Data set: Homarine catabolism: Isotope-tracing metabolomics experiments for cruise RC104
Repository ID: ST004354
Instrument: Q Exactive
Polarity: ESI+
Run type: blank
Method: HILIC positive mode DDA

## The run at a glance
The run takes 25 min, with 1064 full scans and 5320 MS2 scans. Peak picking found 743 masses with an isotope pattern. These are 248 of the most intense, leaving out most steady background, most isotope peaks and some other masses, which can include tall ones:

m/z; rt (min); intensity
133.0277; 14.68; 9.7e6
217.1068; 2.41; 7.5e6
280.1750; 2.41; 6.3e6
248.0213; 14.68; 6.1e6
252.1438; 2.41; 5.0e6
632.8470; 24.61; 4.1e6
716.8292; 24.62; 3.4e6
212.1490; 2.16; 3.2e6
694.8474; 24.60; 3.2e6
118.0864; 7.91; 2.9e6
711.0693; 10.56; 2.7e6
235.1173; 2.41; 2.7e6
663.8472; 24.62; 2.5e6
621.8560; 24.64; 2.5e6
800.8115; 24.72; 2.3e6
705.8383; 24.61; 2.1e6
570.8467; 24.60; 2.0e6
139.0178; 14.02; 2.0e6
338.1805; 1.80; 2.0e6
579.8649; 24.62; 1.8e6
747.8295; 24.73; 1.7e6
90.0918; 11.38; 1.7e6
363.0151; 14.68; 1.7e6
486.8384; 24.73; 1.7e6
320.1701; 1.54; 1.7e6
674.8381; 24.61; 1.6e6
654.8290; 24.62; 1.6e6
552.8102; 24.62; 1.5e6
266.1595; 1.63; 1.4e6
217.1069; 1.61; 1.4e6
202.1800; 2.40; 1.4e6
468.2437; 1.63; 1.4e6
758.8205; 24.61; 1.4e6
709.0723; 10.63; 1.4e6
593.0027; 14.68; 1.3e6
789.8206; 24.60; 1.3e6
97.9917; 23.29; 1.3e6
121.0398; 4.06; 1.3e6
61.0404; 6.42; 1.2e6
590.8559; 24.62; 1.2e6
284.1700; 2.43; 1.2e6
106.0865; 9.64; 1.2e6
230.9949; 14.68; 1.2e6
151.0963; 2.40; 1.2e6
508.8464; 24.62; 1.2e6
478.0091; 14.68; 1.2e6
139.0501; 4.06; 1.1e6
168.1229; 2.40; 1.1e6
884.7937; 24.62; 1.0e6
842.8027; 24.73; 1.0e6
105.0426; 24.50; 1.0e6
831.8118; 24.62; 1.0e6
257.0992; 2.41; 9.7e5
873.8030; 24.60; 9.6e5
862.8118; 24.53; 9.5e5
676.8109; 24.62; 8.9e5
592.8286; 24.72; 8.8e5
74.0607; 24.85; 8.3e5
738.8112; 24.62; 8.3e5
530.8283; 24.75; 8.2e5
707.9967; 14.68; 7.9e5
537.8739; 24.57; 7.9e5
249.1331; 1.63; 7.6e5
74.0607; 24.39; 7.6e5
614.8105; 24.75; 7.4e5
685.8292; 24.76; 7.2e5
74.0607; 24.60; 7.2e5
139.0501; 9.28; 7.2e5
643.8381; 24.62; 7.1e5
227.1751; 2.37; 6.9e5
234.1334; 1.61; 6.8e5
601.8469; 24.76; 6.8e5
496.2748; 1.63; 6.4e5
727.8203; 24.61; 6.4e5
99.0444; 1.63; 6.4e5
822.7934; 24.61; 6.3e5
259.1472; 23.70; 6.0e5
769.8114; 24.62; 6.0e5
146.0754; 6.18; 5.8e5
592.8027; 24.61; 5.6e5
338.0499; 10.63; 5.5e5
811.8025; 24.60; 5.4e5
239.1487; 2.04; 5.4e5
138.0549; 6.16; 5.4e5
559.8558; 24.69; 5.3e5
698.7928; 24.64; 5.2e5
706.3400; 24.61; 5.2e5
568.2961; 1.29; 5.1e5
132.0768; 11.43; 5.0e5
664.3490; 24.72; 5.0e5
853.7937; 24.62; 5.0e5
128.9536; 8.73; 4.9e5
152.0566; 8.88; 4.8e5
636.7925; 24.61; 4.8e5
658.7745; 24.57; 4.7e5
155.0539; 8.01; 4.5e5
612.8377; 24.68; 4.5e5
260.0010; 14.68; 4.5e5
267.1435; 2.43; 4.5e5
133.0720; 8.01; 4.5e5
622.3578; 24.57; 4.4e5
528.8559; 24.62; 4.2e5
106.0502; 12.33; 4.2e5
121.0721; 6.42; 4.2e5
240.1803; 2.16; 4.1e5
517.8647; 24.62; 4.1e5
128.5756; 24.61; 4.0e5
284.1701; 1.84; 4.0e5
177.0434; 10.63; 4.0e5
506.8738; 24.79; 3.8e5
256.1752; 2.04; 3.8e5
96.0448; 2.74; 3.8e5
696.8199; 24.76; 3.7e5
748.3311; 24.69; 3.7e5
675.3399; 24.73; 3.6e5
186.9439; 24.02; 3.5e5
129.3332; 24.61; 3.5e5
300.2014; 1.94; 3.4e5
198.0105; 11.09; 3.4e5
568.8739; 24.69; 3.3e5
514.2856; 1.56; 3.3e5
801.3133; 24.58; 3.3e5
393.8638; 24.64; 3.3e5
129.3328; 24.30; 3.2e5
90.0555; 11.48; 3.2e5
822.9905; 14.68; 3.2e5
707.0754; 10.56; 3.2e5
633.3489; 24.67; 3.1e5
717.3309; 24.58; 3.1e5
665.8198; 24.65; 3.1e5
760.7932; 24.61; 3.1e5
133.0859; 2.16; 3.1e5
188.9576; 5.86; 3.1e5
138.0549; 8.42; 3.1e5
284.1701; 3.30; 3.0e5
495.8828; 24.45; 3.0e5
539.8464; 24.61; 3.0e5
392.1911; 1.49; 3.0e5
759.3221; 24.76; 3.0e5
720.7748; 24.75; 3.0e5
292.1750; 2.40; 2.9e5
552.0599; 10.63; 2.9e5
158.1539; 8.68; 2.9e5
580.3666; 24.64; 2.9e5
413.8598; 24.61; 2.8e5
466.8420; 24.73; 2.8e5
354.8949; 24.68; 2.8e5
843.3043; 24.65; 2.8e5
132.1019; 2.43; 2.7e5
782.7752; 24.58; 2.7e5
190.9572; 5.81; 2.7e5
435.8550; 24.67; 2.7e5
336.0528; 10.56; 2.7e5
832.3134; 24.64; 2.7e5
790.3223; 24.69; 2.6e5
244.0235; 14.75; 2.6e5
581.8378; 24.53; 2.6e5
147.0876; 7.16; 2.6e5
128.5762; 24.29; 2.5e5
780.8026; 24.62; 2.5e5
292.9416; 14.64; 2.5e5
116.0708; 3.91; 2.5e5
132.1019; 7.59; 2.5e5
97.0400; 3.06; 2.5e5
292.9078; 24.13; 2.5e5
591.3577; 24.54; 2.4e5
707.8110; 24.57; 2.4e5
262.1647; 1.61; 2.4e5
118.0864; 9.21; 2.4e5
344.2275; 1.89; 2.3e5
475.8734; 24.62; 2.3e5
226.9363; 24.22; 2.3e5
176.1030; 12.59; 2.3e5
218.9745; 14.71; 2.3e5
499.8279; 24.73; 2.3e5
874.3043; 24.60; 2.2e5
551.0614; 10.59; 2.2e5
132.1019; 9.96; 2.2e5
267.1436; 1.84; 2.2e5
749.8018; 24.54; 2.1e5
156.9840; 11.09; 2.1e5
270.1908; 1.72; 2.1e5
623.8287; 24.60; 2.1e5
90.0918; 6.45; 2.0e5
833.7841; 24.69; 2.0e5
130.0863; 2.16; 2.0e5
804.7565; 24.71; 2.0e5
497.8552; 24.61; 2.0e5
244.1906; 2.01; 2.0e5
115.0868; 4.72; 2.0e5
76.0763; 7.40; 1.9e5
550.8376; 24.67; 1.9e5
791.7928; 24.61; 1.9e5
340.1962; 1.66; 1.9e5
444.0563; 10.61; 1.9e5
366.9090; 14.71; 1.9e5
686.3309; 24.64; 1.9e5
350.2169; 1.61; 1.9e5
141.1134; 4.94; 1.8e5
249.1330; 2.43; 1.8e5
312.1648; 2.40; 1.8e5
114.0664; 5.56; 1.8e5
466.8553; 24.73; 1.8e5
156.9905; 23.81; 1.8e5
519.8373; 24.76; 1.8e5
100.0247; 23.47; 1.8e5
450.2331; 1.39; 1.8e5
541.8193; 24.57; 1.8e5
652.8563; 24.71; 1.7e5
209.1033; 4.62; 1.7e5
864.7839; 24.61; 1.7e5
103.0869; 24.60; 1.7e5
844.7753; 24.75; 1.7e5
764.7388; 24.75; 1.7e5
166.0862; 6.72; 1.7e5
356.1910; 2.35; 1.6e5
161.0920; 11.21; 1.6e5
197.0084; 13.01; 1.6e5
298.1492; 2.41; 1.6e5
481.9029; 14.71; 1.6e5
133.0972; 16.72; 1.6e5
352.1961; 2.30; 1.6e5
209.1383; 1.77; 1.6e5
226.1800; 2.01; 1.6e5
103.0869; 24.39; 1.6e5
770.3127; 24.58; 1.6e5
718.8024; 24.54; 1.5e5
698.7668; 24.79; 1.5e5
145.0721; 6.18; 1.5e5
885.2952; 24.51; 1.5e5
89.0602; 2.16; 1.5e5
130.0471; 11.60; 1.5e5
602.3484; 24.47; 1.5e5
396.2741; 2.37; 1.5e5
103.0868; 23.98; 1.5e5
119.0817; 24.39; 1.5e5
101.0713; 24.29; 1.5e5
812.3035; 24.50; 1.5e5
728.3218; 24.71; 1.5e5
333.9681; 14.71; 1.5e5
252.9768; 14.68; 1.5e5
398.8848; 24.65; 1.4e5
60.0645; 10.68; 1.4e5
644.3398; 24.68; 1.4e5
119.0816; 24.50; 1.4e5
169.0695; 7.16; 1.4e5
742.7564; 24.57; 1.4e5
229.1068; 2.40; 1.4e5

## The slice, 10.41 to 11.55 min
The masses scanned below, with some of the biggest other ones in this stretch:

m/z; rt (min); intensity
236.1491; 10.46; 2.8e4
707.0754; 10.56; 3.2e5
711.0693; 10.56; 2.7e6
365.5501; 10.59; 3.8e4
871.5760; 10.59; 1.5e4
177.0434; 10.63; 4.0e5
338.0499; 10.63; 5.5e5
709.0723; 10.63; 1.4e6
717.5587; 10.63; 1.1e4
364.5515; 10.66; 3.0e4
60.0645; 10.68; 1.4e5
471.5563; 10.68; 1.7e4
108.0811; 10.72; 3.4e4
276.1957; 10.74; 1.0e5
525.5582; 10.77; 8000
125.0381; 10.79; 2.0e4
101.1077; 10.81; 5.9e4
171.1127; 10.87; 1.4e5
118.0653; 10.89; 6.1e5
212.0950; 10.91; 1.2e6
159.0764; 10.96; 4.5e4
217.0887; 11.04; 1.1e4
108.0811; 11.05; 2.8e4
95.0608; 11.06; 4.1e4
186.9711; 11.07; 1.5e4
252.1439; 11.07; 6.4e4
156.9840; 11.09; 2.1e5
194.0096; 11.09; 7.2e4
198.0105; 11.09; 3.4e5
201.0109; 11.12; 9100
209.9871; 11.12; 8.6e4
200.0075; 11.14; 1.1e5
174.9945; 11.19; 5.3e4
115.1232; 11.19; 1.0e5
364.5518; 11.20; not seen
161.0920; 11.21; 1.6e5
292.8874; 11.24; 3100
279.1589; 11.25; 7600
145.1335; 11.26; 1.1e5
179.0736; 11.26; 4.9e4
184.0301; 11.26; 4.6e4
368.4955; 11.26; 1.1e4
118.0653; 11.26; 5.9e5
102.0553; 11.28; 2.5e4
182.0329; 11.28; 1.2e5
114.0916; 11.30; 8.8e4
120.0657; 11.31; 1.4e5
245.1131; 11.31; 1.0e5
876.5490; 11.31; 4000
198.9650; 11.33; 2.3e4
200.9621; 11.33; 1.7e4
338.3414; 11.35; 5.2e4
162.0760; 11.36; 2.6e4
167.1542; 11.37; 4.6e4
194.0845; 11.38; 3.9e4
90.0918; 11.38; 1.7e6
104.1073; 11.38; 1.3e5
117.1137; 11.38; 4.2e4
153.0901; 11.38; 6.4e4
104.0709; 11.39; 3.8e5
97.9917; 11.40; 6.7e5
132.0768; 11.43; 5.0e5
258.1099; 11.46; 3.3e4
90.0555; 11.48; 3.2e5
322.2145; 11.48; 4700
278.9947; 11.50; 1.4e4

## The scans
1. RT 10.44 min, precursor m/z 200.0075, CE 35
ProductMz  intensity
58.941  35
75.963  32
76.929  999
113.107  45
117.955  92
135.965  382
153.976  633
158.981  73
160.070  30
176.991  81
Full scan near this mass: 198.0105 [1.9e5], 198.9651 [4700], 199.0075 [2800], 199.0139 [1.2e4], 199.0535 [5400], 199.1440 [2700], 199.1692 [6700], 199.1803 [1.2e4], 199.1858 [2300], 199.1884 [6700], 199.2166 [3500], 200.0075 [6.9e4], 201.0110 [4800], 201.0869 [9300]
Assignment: Likely inorganic or metal-containing ion. (p = 0.80)

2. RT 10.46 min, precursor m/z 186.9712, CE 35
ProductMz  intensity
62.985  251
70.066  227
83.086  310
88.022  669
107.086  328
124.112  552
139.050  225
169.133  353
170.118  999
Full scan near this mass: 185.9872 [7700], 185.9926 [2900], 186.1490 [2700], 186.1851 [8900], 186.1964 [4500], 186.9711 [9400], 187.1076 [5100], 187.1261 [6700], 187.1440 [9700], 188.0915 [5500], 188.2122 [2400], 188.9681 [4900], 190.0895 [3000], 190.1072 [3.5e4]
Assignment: Not annotated. The spectrum may be mixed.

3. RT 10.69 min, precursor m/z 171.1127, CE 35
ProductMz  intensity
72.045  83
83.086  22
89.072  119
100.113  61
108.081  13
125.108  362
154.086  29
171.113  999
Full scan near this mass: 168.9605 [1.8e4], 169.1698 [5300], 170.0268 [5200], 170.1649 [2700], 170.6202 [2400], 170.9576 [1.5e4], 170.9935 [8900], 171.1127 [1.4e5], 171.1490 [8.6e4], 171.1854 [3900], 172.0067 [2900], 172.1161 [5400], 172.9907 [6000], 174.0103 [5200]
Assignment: C8H15N2O2+; most likely C8H14N2O2 as [M+H]+. No structure assigned. (p = 0.84). Likely class: Carboxylic acids and derivatives.
Annotated peaks:
- 72.045 C3H6NO+ (loss of C5H9NO)
- 83.086 C6H11+ (loss of C2H4N2O2)
- 89.072 C3H9N2O+ (loss of C5H6O)
- 100.113 C6H14N+ (loss of C2HNO2)
- 125.108 C7H13N2+ (loss of CH2O2)
- 154.086 C8H12NO2+ (loss of NH3)
- 171.113 precursor

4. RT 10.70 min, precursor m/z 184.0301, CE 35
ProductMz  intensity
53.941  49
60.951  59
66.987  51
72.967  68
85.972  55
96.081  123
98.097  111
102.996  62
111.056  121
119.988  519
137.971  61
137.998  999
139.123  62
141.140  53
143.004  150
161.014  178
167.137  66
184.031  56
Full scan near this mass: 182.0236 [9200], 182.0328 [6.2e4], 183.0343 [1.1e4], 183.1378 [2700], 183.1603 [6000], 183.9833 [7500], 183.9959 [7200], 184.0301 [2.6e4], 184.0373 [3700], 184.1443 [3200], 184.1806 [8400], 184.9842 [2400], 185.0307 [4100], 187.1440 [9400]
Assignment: Fragments with one fitting formula: 111.056 C5H7N2O+. The spectrum may be mixed.

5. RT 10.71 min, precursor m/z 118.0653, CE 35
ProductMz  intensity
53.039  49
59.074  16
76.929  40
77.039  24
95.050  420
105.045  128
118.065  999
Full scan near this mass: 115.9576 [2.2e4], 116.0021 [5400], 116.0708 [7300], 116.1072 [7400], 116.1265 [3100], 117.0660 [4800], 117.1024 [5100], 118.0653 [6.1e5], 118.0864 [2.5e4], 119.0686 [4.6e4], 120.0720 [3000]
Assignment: Best ion formula, uncertain: C8H8N+.

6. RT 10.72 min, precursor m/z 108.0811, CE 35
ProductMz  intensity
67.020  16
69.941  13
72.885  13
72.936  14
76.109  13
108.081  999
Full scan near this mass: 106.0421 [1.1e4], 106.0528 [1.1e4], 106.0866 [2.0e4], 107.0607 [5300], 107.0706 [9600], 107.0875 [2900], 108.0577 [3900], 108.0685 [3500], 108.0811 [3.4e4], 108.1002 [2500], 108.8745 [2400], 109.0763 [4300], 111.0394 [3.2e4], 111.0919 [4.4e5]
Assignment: Best ion formula, uncertain: C7H10N+. This scan alone may not settle the call.

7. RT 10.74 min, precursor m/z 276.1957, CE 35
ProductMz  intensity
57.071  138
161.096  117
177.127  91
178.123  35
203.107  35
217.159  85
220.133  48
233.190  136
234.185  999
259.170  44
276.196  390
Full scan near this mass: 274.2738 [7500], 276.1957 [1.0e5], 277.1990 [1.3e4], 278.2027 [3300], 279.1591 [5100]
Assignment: The ion is C17H26NO2+. (p = 0.93).
Candidates for C17H25NO2 [M+H]+, with the chance of each:
- CC(C)(C)c1cc(C2CC(=O)N2)cc(C(C)(C)C)c1O (in silico) 10%
- 3-(3,5-ditert-butyl-2-hydroxyphenyl)prop-2-enamide, CC(C)(C)c1cc(C=CC(N)=O)c(O)c(C(C)(C)C)c1 3%
- not listed 87%
Annotated peaks:
- 57.071 C4H9+
- 161.096 C11H13O+
- 177.127 C12H17O+ (loss of C5H9NO)
- 217.159 C15H21O+ (loss of C2H5NO)
- 220.133 C13H18NO2+ (loss of C4H8)
- 233.190 C16H25O+ (loss of HNCO)
- 234.185 C15H24NO+ (loss of C2H2O)
- 259.170 C17H23O2+ (loss of NH3)
- 276.196 precursor

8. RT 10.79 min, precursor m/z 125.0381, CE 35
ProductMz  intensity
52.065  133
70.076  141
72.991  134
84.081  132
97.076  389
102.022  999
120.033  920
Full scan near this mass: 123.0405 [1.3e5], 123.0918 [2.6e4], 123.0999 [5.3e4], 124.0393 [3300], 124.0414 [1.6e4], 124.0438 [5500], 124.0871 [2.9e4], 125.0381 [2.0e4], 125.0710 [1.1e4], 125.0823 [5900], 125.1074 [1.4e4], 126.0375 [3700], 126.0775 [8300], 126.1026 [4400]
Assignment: Unknown. The spectrum may be mixed.

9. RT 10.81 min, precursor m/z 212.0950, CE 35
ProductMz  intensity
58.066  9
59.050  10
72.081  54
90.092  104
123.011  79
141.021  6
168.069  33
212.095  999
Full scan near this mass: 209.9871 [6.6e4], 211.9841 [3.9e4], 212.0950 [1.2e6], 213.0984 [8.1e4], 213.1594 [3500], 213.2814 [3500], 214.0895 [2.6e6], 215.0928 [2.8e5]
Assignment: The ion is C7H18NO4S+. (p = 1.00). Likely class: Organic sulfonic acids and derivatives.
Annotated peaks:
- 58.066 C3H8N+
- 59.050 C3H7O+
- 72.081 C4H10N+
- 90.092 C4H12NO+
- 123.011 C3H7O3S+ (loss of C4H11NO)
- 141.021 C3H9O4S+ (loss of C4H9N)
- 168.069 C5H14NO3S+ (loss of C2H4O)
- 212.095 precursor

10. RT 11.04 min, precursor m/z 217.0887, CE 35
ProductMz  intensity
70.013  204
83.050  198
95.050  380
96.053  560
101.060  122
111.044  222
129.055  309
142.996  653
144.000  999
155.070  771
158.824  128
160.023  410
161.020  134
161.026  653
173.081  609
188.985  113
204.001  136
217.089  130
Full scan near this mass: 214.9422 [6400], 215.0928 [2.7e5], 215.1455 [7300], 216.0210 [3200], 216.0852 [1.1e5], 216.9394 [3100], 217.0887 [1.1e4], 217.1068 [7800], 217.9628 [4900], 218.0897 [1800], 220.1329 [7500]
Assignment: Neutral losses: C4H8 to 161.026. Fragments with one fitting formula: 155.070 C8H11O3+, 129.055 C6H9O3+, 111.044 C6H7O2+, 101.060 C5H9O2+, 95.050 C6H7O+, 83.050 C5H7O+.

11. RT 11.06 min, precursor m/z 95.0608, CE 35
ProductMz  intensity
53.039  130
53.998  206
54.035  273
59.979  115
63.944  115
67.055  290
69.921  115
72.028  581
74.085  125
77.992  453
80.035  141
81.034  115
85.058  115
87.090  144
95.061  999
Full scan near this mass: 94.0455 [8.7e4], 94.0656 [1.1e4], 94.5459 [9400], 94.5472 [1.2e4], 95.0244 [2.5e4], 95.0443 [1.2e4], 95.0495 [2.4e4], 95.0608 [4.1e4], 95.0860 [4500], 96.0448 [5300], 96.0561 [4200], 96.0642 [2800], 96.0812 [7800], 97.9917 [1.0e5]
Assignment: Fragments with one fitting formula: 67.055 C5H7+. The spectrum may be mixed.

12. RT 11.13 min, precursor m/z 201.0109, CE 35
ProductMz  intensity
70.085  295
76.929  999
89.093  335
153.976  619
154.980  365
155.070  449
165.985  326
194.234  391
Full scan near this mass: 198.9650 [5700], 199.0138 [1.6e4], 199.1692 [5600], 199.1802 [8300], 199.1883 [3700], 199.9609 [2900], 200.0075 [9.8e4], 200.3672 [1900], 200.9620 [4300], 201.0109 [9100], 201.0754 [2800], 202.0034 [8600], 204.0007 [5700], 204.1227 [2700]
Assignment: Likely inorganic or metal-containing ion. This scan alone may not settle the call. (p = 0.78)

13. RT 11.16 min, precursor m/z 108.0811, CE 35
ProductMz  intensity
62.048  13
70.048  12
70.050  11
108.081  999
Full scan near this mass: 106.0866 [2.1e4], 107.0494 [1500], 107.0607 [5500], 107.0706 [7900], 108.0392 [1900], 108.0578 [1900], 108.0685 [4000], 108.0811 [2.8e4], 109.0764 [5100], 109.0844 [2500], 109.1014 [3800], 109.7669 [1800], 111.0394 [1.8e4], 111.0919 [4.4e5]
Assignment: Best ion formula, uncertain: C7H10N+. This scan alone may not settle the call.

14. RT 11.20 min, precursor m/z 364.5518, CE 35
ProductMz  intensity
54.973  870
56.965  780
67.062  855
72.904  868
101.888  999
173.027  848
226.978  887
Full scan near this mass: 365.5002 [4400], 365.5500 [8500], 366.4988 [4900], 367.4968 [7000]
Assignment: Likely inorganic or metal-containing ion. (p = 0.65)

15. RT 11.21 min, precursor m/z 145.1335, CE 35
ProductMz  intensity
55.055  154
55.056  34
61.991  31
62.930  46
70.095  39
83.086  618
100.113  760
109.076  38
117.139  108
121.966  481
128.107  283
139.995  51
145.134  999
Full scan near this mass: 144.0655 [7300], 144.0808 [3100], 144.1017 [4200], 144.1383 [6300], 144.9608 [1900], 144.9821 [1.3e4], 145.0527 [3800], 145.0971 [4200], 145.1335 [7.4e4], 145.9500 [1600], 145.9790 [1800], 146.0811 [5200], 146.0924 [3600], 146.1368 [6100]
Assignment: C7H17N2O+; most likely C7H16N2O as [M+H]+. No structure assigned. (p = 0.85).
Candidates for C7H16N2O [M+H]+, with the chance of each:
- N-(6-aminohexyl)formamide, NCCCCCCNC=O (in silico) 11%
- not listed 89%
Annotated peaks:
- 55.055 C4H7+ (loss of C3H10N2O)
- 83.086 C6H11+ (loss of CH6N2O)
- 100.113 C6H14N+ (loss of CH3NO)
- 117.139 C6H17N2+ (loss of CO)
- 128.107 C7H14NO+ (loss of NH3)
- 145.134 precursor

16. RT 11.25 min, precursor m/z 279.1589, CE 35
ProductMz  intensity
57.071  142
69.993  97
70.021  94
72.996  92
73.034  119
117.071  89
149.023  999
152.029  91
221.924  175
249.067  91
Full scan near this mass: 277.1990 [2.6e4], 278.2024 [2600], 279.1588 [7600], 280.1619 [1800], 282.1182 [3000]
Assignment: [M+H]+ of C16H22O4; a weak lead is Dibutyl phthalate, CCCCOC(=O)c1ccccc1C(=O)OCCCC or something close to it. (p = 0.53). Likely class: Benzene and substituted derivatives.
Annotated peaks:
- 57.071 C4H9+
- 149.023 C8H5O3+

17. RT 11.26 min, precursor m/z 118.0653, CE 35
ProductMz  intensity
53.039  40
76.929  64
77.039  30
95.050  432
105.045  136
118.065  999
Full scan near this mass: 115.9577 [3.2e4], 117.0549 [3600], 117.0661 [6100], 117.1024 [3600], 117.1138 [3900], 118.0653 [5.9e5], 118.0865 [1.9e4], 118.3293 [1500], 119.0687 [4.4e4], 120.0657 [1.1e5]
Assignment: Best ion formula, uncertain: C8H8N+.

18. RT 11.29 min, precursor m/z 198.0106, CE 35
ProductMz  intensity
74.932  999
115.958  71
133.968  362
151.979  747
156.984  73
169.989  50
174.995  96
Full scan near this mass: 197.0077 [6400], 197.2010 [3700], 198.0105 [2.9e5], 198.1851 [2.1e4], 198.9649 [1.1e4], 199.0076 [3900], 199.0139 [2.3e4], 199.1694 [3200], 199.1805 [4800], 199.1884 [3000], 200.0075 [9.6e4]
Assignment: Likely inorganic or metal-containing ion. (p = 0.80)

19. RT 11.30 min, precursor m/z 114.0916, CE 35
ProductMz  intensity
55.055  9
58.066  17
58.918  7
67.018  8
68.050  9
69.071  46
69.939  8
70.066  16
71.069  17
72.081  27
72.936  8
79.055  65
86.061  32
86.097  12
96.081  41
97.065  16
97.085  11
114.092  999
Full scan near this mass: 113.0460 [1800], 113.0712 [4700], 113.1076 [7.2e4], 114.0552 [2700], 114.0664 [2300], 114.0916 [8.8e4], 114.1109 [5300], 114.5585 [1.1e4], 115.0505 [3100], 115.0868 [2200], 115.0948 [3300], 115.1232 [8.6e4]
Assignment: Tentatively Caprolactam, OC1=NCCCCC1 (C6H11NO, [M+H]+). (p = 0.69).
Candidates for C6H11NO [M+H]+, with the chance of each:
- Caprolactam, OC1=NCCCCC1 69%
- not listed 31%
Annotated peaks:
- 55.055 C4H7+ (loss of C2H5NO)
- 58.066 C3H8N+ (loss of C3H4O)
- 68.050 C4H6N+ (loss of C2H6O)
- 69.071 C5H9+ (loss of CH3NO)
- 70.066 C4H8N+ (loss of C2H4O)
- 72.081 C4H10N+ (loss of C2H2O)
- 79.055 C6H7+ (loss of H2O + NH3)
- 86.061 C4H8NO+ (loss of C2H4)
- 86.097 C5H12N+ (loss of CO)
- 96.081 C6H10N+ (loss of H2O)
- 97.065 C6H9O+ (loss of NH3)
- 114.092 precursor

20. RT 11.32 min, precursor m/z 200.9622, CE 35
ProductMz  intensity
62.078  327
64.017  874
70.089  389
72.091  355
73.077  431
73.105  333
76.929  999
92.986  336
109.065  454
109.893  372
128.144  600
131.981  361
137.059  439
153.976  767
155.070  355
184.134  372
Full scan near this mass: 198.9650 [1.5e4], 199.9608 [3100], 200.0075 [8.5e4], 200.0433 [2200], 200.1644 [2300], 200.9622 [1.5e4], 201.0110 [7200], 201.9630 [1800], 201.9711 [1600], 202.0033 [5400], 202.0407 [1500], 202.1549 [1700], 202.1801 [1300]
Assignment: Likely inorganic or metal-containing ion. This scan alone may not settle the call. (p = 0.78)

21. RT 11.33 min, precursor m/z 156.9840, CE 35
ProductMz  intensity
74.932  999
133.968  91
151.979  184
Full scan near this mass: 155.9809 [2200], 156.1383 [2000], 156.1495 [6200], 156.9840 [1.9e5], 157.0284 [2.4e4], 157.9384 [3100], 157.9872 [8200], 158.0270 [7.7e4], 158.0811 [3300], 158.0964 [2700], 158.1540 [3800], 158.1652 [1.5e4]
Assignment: Likely inorganic or metal-containing ion. (p = 0.80)

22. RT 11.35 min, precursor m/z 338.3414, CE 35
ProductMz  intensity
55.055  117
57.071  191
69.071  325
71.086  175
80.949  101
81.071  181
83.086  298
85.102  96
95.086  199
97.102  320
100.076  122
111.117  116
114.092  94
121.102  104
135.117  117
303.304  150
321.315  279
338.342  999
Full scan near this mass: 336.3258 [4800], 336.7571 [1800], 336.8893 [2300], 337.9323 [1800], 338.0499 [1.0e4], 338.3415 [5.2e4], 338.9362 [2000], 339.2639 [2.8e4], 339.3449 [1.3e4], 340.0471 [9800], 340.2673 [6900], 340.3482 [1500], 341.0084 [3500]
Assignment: C22H44NO+; most likely C22H43NO as [M+H]+. No structure assigned. (p = 0.94). Likely class: Fatty Acyls.
Annotated peaks:
- 55.055 C4H7+
- 57.071 C4H9+
- 69.071 C5H9+
- 71.086 C5H11+
- 81.071 C6H9+
- 83.086 C6H11+
- 85.102 C6H13+
- 95.086 C7H11+
- 97.102 C7H13+
- 100.076 C5H10NO+
- 111.117 C8H15+
- 114.092 C6H12NO+
- 121.102 C9H13+
- 135.117 C10H15+
- 338.342 precursor

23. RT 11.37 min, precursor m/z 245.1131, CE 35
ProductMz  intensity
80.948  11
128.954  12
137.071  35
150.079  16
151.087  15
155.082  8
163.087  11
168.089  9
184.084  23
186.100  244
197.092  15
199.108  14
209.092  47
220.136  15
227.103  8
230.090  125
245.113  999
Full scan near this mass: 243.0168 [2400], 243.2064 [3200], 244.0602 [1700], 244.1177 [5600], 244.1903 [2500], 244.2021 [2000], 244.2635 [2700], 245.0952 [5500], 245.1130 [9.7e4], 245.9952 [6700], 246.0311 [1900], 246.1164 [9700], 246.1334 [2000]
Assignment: [M+H]+ of C10H16N2O5, probably Palythine, COC1=C(NCC(=O)O)CC(O)(CO)CC1=N. (p = 0.79). Likely class: Carboxylic acids and derivatives.
Candidates for C10H16N2O5 [M+H]+, with the chance of each:
- Palythine, COC1=C(NCC(=O)O)CC(O)(CO)CC1=N 79%
- not listed 21%
Annotated peaks:
- 137.071 C7H9N2O+
- 151.087 C8H11N2O+ (loss of C2H6O4)
- 163.087 C9H11N2O+
- 197.092 C9H13N2O3+ (loss of CH4O2)
- 199.108 C9H15N2O3+ (loss of CH2O2)
- 209.092 C10H13N2O3+ (loss of 2 H2O)
- 230.090 C9H14N2O5+•
- 245.113 precursor

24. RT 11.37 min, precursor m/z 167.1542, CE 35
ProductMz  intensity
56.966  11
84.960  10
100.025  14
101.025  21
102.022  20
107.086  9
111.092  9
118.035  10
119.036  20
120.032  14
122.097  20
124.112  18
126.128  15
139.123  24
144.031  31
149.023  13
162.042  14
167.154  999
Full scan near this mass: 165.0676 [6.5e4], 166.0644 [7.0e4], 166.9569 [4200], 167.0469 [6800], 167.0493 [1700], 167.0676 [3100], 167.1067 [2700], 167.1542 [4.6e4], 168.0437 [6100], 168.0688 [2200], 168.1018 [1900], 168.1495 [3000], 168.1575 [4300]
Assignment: The ion is C10H19N2+. Another ion of the same compound would help confirm this.

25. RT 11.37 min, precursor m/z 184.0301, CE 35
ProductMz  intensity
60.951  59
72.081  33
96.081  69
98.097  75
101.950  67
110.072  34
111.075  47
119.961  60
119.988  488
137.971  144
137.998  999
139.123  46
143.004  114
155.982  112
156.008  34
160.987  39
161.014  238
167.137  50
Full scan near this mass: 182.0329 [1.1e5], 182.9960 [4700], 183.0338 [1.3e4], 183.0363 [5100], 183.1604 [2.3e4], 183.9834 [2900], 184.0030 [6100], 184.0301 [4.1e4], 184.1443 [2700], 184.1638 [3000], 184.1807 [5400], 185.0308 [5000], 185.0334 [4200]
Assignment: Unknown.

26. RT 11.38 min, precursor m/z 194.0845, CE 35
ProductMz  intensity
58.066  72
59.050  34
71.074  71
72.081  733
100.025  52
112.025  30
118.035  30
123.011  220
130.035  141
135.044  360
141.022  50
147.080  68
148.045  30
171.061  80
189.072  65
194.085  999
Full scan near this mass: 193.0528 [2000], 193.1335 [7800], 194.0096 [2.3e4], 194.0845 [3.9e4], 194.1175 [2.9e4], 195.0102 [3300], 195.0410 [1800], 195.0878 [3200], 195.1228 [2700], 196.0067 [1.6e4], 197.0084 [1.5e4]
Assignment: Best ion formula, uncertain: C7H16NO3S+. (p = 0.77) The spectrum may be mixed.
Annotated peaks:
- 58.066 C3H8N+
- 59.050 C3H7O+
- 72.081 C4H10N+
- 123.011 C3H7O3S+ (loss of C4H9N)
- 194.085 precursor

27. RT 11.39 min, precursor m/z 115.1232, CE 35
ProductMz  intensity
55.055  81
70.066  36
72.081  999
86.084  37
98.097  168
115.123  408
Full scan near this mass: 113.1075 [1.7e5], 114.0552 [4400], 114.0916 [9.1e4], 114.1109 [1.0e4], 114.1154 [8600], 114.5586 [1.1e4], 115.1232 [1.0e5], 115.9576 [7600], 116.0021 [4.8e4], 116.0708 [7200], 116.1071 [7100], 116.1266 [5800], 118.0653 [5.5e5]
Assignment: C6H15N2+; most likely C6H14N2 as [M+H]+. No structure assigned. (p = 0.73).
Candidates for C6H14N2 [M+H]+, with the chance of each:
- 2,4,5-trimethylimidazolidine, CC1NC(C)C(C)N1 5%
- 2-methyl-1,3-diazepane, CC1NCCCCN1 4%
- N'-ethenylbutane-1,4-diamine, C=CNCCCCN 4%
- 2-(aziridin-1-yl)-2-methylpropan-1-amine, CC(C)(CN)N1CC1 3%
- not listed 84%
Annotated peaks:
- 55.055 C4H7+ (loss of C2H8N2)
- 72.081 C4H10N+ (loss of C2H5N)
- 98.097 C6H12N+ (loss of NH3)
- 115.123 precursor

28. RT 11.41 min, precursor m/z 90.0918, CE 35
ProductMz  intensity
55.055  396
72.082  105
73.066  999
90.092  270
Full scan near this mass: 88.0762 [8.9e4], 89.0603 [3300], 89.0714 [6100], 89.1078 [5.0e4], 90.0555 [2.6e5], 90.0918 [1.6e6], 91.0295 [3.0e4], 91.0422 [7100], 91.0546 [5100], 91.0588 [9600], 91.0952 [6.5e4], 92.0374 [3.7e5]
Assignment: Neutral losses: NH3 to 73.066, H2O to 72.082, H2O + NH3 to 55.055.

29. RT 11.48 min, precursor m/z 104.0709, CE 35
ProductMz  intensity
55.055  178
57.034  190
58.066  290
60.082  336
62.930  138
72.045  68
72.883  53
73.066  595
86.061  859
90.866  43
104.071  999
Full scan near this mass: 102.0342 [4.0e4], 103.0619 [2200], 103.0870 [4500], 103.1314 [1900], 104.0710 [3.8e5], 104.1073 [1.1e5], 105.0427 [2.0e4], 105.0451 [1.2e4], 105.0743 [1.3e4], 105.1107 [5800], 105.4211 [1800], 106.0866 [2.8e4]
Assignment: Tentatively 3-aminoisobutanoic acid, CC(CN)C(=O)O (C4H9NO2, [M+H]+). (p = 0.69).
Candidates for C4H9NO2 [M+H]+, with the chance of each:
- 3-aminoisobutanoic acid, CC(CN)C(=O)O 69%
- not listed 31%
Annotated peaks:
- 57.034 C3H5O+ (loss of CH5NO)
- 58.066 C3H8N+ (loss of CH2O2)
- 60.082 C3H10N+ (loss of CO2)
- 72.045 C3H6NO+ (loss of CH4O)
- 86.061 C4H8NO+ (loss of H2O)
- 104.071 precursor

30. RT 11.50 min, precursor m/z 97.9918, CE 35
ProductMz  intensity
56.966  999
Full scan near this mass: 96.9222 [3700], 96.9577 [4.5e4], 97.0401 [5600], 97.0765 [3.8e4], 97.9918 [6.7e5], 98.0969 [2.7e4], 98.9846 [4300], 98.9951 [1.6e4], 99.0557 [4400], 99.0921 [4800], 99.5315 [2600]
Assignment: Likely inorganic or metal-containing ion. This scan alone may not settle the call. (p = 0.78)

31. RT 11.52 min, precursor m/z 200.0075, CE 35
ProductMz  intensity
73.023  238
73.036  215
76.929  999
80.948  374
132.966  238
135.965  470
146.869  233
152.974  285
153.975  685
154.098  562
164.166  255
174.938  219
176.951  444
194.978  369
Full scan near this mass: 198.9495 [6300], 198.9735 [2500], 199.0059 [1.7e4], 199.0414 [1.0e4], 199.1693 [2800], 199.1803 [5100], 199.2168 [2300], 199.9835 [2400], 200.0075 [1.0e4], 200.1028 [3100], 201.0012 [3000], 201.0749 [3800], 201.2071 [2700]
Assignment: Likely inorganic or metal-containing ion. (p = 0.65)

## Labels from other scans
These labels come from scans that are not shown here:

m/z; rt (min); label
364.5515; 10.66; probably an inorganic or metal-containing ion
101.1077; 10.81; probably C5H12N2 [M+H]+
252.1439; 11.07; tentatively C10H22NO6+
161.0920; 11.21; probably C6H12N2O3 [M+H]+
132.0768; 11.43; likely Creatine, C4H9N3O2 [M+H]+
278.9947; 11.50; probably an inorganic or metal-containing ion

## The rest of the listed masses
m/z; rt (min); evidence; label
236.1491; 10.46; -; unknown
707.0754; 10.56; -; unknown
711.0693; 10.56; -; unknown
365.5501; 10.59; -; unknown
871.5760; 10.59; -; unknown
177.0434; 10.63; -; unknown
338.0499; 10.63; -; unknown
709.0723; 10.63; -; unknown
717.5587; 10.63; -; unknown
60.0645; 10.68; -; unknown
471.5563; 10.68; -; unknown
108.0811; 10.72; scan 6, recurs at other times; tentatively C7H10N+ (perhaps background, or a peak's tail)
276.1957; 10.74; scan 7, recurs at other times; C17H26NO2+ (perhaps background, or a peak's tail)
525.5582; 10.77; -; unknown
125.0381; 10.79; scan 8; unknown
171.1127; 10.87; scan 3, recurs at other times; probably C8H14N2O2 [M+H]+ (perhaps background, or a peak's tail)
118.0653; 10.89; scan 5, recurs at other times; tentatively C8H8N+ (perhaps background, or a peak's tail)
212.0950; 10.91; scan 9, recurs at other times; C7H18NO4S+ (perhaps background, or a peak's tail)
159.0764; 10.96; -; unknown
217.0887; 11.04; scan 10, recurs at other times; unknown (perhaps background, or a peak's tail)
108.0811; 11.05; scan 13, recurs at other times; tentatively C7H10N+ (perhaps background, or a peak's tail)
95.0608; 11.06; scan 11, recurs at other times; unknown (perhaps background, or a peak's tail)
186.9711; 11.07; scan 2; unknown
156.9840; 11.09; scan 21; probably an inorganic or metal-containing ion
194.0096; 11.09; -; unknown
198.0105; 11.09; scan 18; probably an inorganic or metal-containing ion
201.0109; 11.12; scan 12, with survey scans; probably an isotope peak of 198.0105
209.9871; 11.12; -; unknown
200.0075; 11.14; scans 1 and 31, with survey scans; probably an isotope peak of 198.0105
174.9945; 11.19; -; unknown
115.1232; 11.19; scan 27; probably C6H14N2 [M+H]+
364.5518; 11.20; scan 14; probably an inorganic or metal-containing ion (not in the survey scan, so doubtful)
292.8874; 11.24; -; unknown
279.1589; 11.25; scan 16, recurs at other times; tentatively Dibutyl phthalate or an isomer, C16H22O4 [M+H]+, usually a lab contaminant (perhaps background, or a peak's tail)
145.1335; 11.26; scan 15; probably C7H16N2O [M+H]+
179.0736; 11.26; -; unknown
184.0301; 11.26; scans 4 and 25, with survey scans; probably an isotope peak of 182.0329
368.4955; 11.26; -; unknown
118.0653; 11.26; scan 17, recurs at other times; tentatively C8H8N+ (perhaps background, or a peak's tail)
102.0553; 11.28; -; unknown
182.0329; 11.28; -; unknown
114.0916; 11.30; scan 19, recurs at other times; tentatively Caprolactam, C6H11NO [M+H]+, usually a lab contaminant (perhaps background, or a peak's tail)
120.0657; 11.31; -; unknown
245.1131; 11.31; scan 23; likely Palythine, C10H16N2O5 [M+H]+
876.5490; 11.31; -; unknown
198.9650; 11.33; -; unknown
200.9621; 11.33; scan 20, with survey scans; probably an isotope peak of 198.9650
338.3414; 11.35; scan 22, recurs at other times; probably C22H43NO [M+H]+ (perhaps background, or a peak's tail)
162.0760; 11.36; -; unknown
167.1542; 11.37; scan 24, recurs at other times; probably C10H19N2+ (perhaps background, or a peak's tail)
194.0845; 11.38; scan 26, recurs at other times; tentatively C7H16NO3S+ (the spectrum may be mixed) (perhaps background, or a peak's tail)
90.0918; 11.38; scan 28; unknown
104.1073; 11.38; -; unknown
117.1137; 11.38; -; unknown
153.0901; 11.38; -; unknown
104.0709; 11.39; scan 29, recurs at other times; tentatively 3-aminoisobutanoic acid, C4H9NO2 [M+H]+ (perhaps background, or a peak's tail)
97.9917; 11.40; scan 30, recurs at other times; probably an inorganic or metal-containing ion (perhaps background, or a peak's tail)
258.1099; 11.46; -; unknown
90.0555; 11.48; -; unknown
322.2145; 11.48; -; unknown